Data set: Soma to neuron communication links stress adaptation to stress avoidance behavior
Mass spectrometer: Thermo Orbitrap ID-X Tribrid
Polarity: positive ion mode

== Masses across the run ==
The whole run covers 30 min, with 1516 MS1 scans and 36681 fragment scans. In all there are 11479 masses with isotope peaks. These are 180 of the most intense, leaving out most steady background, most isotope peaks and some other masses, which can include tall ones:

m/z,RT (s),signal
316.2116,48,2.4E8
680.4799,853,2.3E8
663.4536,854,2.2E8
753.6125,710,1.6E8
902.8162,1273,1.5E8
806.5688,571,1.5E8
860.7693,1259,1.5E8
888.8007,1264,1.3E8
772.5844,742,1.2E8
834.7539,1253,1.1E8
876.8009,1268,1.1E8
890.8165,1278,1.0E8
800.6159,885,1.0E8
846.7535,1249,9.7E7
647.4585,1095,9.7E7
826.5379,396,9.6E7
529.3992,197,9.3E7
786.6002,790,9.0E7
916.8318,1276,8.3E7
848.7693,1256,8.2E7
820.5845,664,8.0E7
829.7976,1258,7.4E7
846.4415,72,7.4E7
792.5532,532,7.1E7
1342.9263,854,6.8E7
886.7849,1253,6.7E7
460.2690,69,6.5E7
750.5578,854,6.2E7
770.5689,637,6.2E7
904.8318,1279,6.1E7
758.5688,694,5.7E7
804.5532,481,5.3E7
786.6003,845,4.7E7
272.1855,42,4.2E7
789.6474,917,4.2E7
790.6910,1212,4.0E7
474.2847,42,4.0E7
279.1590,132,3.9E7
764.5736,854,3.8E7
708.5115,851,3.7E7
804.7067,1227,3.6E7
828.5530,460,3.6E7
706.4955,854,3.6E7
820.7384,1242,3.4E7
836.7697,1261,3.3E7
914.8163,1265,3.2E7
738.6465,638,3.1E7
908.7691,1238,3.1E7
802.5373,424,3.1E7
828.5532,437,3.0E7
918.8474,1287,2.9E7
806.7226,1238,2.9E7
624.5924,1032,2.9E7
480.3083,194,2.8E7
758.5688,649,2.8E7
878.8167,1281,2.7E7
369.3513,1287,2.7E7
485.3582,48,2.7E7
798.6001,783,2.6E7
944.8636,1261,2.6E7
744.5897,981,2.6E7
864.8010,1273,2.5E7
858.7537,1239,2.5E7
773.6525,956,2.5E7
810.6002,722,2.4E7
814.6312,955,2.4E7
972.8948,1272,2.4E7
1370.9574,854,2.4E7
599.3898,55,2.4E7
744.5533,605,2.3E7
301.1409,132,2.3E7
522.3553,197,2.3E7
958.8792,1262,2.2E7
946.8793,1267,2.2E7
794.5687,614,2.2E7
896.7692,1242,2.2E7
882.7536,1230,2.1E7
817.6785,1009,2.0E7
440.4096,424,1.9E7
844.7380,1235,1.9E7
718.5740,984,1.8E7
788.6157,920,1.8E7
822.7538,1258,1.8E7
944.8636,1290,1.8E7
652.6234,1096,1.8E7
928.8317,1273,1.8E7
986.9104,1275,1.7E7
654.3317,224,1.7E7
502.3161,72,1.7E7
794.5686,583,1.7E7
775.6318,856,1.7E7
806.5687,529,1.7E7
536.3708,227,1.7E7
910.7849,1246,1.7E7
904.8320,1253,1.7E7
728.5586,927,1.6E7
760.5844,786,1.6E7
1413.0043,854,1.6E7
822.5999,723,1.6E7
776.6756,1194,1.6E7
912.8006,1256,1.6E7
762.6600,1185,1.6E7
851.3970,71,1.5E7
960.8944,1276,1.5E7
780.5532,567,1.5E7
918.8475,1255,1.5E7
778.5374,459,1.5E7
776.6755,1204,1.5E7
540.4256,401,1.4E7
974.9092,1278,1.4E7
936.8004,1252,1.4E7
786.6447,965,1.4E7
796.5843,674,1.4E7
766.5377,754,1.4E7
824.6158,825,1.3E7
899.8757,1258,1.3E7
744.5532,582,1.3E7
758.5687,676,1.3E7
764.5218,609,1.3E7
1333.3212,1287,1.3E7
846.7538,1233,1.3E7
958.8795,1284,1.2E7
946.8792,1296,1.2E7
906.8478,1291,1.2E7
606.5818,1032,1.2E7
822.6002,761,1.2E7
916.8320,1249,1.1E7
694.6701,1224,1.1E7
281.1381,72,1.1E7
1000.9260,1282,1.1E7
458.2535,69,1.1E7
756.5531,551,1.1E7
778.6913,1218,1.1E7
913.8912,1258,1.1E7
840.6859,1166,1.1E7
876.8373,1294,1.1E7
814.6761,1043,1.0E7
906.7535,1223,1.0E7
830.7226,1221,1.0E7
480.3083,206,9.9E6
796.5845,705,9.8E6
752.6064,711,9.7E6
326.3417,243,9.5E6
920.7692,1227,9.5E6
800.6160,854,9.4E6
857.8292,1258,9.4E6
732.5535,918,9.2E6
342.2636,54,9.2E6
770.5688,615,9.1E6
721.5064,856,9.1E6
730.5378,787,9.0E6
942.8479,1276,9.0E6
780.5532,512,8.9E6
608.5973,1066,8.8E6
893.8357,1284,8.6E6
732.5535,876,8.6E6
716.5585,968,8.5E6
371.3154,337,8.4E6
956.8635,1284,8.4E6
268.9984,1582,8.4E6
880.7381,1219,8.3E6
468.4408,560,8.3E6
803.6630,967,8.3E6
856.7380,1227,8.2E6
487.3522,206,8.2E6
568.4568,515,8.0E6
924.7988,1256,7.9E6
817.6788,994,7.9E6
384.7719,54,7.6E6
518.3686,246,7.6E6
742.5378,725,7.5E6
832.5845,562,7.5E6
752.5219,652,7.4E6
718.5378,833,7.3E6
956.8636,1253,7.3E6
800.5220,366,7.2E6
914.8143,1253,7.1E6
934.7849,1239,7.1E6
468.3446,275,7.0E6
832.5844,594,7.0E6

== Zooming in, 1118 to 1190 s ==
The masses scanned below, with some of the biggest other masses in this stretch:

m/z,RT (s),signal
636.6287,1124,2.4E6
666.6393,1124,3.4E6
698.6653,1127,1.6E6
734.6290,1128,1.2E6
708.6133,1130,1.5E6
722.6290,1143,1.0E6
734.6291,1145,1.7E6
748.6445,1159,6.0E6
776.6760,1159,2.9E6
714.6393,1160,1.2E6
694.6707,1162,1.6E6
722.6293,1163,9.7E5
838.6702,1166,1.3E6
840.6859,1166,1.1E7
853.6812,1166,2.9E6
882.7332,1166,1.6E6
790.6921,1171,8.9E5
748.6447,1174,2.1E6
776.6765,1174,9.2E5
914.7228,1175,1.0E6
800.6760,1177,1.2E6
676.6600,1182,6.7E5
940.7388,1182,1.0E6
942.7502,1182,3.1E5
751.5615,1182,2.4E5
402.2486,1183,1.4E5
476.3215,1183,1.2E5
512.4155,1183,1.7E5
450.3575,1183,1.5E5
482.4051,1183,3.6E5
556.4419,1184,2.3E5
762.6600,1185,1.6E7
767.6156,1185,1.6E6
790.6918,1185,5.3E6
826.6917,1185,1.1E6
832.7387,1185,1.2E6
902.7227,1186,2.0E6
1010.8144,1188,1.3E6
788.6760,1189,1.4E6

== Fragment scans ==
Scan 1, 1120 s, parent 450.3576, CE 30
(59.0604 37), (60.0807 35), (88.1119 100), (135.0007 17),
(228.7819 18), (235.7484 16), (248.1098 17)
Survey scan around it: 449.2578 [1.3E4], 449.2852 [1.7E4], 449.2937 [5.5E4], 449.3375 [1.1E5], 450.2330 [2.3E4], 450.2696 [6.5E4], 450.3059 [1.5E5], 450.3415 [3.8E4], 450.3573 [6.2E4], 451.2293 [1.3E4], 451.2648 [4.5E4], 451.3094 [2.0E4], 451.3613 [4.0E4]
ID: Small ions: 88.1119 C5H14N+, 60.0807 C3H10N+, 59.0604 C2H7N2+. The spectrum may be mixed.

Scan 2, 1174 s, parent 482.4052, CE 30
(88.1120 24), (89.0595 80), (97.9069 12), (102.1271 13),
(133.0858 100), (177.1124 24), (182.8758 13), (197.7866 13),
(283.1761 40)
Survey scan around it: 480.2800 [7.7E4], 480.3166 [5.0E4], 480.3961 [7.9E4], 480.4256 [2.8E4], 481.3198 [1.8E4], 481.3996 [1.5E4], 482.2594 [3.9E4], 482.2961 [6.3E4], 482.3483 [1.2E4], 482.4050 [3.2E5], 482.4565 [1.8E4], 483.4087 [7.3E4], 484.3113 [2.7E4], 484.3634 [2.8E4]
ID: The ion is C25H56NO7+. Likely class: Organooxygen compounds.

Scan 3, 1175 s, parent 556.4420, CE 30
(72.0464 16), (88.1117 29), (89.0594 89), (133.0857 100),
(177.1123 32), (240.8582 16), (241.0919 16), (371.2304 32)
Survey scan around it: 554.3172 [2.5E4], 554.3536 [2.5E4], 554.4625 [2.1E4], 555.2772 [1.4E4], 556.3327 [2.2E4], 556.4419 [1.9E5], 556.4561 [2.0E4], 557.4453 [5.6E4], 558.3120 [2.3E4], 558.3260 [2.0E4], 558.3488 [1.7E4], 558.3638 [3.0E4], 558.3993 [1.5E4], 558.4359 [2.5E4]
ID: The ion is C28H62NO9+.
Assigned peaks: 89.0594 C4H9O2+; 133.0857 C6H13O3+; 177.1123 C8H17O4+; 241.0919 C8H17O8+

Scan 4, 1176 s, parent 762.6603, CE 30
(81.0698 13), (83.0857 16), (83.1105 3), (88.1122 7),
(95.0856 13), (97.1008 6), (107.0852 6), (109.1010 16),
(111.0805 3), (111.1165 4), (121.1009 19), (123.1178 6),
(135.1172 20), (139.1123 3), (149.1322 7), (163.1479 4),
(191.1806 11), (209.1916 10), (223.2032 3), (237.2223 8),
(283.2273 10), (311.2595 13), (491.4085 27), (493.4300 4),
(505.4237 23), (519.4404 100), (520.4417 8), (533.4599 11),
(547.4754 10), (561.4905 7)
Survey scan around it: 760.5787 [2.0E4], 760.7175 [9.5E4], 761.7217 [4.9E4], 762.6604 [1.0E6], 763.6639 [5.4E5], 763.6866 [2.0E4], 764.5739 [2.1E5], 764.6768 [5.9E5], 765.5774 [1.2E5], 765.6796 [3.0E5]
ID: triacylglycerol; TG 44:3; C47H84O6; [M+NH4]+.
Assigned peaks: 81.0698 C6H9+; 83.0857 C6H11+; 88.1122 C5H14N+; 95.0856 C7H11+; 97.1008 C7H13+; 107.0852 C8H11+; 109.1010 C8H13+; 121.1009 C9H13+; 135.1172 C10H15+; 149.1322 C11H17+; 163.1479 C12H19+; 283.2273 C17H31O3+; 311.2595 C22H33N+•; 491.4085 C31H55O4+; 505.4237 C32H57O4+; 519.4404 C33H59O4+

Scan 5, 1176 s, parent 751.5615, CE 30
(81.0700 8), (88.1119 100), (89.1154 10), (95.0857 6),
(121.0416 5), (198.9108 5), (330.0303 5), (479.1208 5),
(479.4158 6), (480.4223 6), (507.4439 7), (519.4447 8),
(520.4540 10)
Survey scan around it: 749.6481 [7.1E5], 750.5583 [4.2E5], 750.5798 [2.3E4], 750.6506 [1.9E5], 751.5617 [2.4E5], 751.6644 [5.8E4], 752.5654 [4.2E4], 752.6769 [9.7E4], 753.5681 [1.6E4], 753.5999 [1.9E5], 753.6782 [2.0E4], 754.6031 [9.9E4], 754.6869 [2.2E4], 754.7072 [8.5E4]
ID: Small ions: 95.0857 C7H11+, 88.1119 C5H14N+, 81.0700 C6H9+.

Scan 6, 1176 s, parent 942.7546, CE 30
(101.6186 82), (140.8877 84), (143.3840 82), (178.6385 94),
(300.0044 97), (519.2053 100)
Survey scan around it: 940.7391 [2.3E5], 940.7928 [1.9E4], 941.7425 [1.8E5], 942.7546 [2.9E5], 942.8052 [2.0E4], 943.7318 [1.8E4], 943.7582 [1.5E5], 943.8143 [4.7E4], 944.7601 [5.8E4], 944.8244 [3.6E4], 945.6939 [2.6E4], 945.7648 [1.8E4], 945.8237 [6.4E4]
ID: Tentative composition C61H100NO6+. This scan alone may not settle the call. Much of the strong signal is not assigned to this ion.

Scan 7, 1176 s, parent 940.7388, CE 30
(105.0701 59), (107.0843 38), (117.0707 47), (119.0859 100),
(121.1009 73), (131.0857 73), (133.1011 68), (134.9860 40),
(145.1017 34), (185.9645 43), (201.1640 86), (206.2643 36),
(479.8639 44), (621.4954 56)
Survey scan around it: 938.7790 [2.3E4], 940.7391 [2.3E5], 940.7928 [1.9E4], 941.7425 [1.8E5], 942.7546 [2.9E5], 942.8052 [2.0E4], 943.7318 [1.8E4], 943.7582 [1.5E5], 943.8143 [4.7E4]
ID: The ion is C61H98NO6+. Likely class: Glycerolipids.
Assigned peaks: 105.0701 C8H9+; 119.0859 C9H11+; 121.1009 C9H13+; 131.0857 C10H11+; 133.1011 C10H13+; 145.1017 C11H13+; 201.1640 C15H21+; 621.4954 C37H67NO6+•

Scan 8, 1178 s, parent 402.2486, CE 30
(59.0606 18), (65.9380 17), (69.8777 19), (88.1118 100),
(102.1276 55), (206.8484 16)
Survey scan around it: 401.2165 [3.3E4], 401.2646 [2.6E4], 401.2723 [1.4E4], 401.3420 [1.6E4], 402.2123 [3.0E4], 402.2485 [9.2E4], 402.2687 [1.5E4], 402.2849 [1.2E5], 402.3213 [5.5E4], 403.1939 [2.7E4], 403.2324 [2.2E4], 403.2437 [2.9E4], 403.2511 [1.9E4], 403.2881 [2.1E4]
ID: Tentative composition C20H36NO7+. Another ion of the same compound would help confirm this. The spectrum may be mixed.
Assigned peaks: 88.1118 C5H14N+; 102.1276 C6H16N+

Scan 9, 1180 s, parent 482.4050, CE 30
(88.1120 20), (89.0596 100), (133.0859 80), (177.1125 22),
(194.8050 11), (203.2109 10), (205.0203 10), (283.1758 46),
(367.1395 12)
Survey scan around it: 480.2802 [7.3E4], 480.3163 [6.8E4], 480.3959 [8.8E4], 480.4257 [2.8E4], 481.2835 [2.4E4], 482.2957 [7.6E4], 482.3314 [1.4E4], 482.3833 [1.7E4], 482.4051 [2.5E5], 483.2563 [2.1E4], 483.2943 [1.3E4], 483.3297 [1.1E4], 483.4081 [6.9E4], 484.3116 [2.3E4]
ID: Ion C25H56NO7+, likely [M+NH4]+ of C25H52O7; structure open.
Candidates for C25H52O7 [M+NH4]+, with the chance of each: CCCCCCCCCCCCCOCCOCCOCCOCCOCCOCCO (28%); CCCCCCCCCCCC(C)OCCOCCOCCOCCOCCOCCO (in silico) (6%); none of these (66%)

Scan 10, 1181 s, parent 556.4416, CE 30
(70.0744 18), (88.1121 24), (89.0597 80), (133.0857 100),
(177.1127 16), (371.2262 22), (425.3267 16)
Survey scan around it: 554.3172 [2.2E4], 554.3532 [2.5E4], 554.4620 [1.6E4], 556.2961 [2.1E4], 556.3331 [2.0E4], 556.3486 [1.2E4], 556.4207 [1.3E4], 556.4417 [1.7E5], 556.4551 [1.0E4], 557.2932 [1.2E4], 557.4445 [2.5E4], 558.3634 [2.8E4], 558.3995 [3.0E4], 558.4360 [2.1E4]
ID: The ion is C28H62NO9+.
Assigned peaks: 89.0597 C4H9O2+; 133.0857 C6H13O3+; 177.1127 C8H17O4+; 371.2262 C16H35O9+

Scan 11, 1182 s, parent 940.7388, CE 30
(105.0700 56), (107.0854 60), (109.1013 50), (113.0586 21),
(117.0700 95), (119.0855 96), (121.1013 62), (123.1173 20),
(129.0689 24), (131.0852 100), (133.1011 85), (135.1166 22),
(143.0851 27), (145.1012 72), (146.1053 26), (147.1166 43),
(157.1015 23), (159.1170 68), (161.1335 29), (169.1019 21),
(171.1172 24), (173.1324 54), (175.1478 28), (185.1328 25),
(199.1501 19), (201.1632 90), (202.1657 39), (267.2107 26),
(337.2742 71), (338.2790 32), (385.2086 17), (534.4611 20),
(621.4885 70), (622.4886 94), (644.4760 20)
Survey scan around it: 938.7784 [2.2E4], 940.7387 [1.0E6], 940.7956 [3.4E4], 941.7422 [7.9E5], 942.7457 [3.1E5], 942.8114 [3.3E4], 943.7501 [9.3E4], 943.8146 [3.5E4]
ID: Ion C61H98NO6+, likely [M+NH4]+ of C61H94O6; structure open.
Assigned peaks: 105.0700 C8H9+; 107.0854 C8H11+; 109.1013 C8H13+; 113.0586 C6H9O2+; 117.0700 C9H9+; 119.0855 C9H11+; 121.1013 C9H13+; 123.1173 C9H15+; 129.0689 C10H9+; 131.0852 C10H11+; 133.1011 C10H13+; 135.1166 C10H15+; 143.0851 C11H11+; 145.1012 C11H13+; 147.1166 C11H15+; 157.1015 C12H13+; 159.1170 C12H15+; 171.1172 C13H15+; 173.1324 C13H17+; 175.1478 C13H19+; 185.1328 C14H17+; 201.1632 C15H21+; 267.2107 C20H27+; 621.4885 C41H65O4+

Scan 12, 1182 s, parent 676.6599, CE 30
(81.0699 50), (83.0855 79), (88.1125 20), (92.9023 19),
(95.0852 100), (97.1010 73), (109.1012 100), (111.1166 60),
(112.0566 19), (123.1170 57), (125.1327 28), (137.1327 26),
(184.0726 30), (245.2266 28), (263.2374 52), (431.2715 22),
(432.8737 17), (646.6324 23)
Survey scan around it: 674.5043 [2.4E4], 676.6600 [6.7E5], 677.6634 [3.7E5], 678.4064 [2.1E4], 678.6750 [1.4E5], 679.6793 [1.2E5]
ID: The ion is C44H86NO3+.
Assigned peaks: 81.0699 C6H9+; 83.0855 C6H11+; 95.0852 C7H11+; 97.1010 C7H13+; 109.1012 C8H13+; 111.1166 C8H15+; 123.1170 C9H15+; 125.1327 C9H17+; 137.1327 C10H17+; 245.2266 C18H29+; 263.2374 C18H31O+

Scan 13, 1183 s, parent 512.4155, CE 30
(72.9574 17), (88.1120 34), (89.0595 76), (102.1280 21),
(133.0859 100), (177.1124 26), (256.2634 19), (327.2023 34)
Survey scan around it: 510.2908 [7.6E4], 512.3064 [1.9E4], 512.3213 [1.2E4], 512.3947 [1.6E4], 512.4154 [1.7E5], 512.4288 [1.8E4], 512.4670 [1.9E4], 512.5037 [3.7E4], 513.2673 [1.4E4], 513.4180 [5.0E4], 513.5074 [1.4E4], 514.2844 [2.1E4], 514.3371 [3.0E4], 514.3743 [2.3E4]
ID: The ion is C26H58NO8+. Likely class: Organooxygen compounds.
Assigned peaks: 89.0595 C4H9O2+; 133.0859 C6H13O3+; 177.1124 C8H17O4+; 256.2634 C16H34NO+

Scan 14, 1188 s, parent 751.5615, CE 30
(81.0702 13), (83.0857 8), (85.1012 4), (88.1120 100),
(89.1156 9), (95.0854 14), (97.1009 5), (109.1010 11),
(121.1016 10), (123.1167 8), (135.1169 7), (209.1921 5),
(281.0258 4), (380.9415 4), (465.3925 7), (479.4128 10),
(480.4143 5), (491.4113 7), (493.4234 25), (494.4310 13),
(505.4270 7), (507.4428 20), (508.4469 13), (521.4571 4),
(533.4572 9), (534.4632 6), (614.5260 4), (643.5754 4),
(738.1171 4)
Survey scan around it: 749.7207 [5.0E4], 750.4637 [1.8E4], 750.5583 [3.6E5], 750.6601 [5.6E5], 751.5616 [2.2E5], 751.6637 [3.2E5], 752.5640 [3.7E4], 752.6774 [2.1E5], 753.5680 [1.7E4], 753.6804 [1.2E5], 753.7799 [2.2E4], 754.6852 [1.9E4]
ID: Small ions: 135.1169 C10H15+, 123.1167 C9H15+, 109.1010 C8H13+, 95.0854 C7H11+, 88.1120 C5H14N+, 83.0857 C6H11+, 81.0702 C6H9+. Tentative formulas, best first: C46H75N2O6+ 0.11. The spectrum may be mixed.

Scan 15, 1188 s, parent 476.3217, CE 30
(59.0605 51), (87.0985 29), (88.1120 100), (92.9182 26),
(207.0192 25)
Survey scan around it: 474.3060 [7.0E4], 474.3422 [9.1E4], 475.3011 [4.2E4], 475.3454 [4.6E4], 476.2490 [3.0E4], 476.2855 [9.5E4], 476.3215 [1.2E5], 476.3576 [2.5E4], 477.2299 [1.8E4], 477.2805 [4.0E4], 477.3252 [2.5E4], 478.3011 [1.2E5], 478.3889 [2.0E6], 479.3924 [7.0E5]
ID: Small ions: 88.1120 C5H14N+, 59.0605 C2H7N2+. The spectrum may be mixed.

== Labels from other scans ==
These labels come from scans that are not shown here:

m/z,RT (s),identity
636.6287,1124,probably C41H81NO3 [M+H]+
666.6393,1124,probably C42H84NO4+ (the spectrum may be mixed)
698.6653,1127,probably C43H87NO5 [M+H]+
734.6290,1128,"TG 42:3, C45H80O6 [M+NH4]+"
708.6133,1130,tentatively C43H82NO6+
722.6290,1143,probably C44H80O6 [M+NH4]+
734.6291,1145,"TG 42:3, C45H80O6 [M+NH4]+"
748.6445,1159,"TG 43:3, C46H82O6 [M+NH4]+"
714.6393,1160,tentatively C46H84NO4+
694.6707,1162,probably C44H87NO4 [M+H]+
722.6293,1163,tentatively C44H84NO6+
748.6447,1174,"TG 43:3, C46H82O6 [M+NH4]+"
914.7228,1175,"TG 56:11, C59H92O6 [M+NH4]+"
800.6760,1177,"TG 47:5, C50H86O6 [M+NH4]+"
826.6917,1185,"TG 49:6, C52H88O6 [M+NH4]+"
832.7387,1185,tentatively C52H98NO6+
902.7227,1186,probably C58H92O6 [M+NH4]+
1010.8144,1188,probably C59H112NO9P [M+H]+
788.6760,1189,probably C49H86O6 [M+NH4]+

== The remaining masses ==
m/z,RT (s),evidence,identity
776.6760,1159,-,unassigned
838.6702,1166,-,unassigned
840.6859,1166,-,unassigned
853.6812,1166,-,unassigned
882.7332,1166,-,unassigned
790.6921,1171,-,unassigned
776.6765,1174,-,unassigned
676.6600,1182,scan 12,C44H86NO3+
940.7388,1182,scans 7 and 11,probably C61H94O6 [M+NH4]+
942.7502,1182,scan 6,tentatively C61H100NO6+ (the spectrum may be mixed)
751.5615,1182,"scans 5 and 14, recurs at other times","unassigned (perhaps background, or a peak's tail)"
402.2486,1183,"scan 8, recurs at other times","tentatively C20H36NO7+ (the spectrum may be mixed) (perhaps background, or a peak's tail)"
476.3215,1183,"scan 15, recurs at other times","unassigned (perhaps background, or a peak's tail)"
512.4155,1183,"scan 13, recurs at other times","C26H58NO8+ (perhaps background, or a peak's tail)"
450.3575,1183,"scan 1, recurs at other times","unassigned (perhaps background, or a peak's tail)"
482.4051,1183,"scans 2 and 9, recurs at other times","probably C25H52O7 [M+NH4]+ (perhaps background, or a peak's tail)"
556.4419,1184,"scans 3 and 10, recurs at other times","C28H62NO9+ (perhaps background, or a peak's tail)"
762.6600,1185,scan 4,"TG 44:3, C47H84O6 [M+NH4]+"
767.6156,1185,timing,probably [M+Na]+ of the molecule that gives 762.6600 (TG 44:3)
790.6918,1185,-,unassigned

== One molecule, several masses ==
- At 1185 s, 2 masses probably come from one molecule, TG 44:3 (C47H84O6): 762.6600 [M+NH4]+ and 767.6156 [M+Na]+.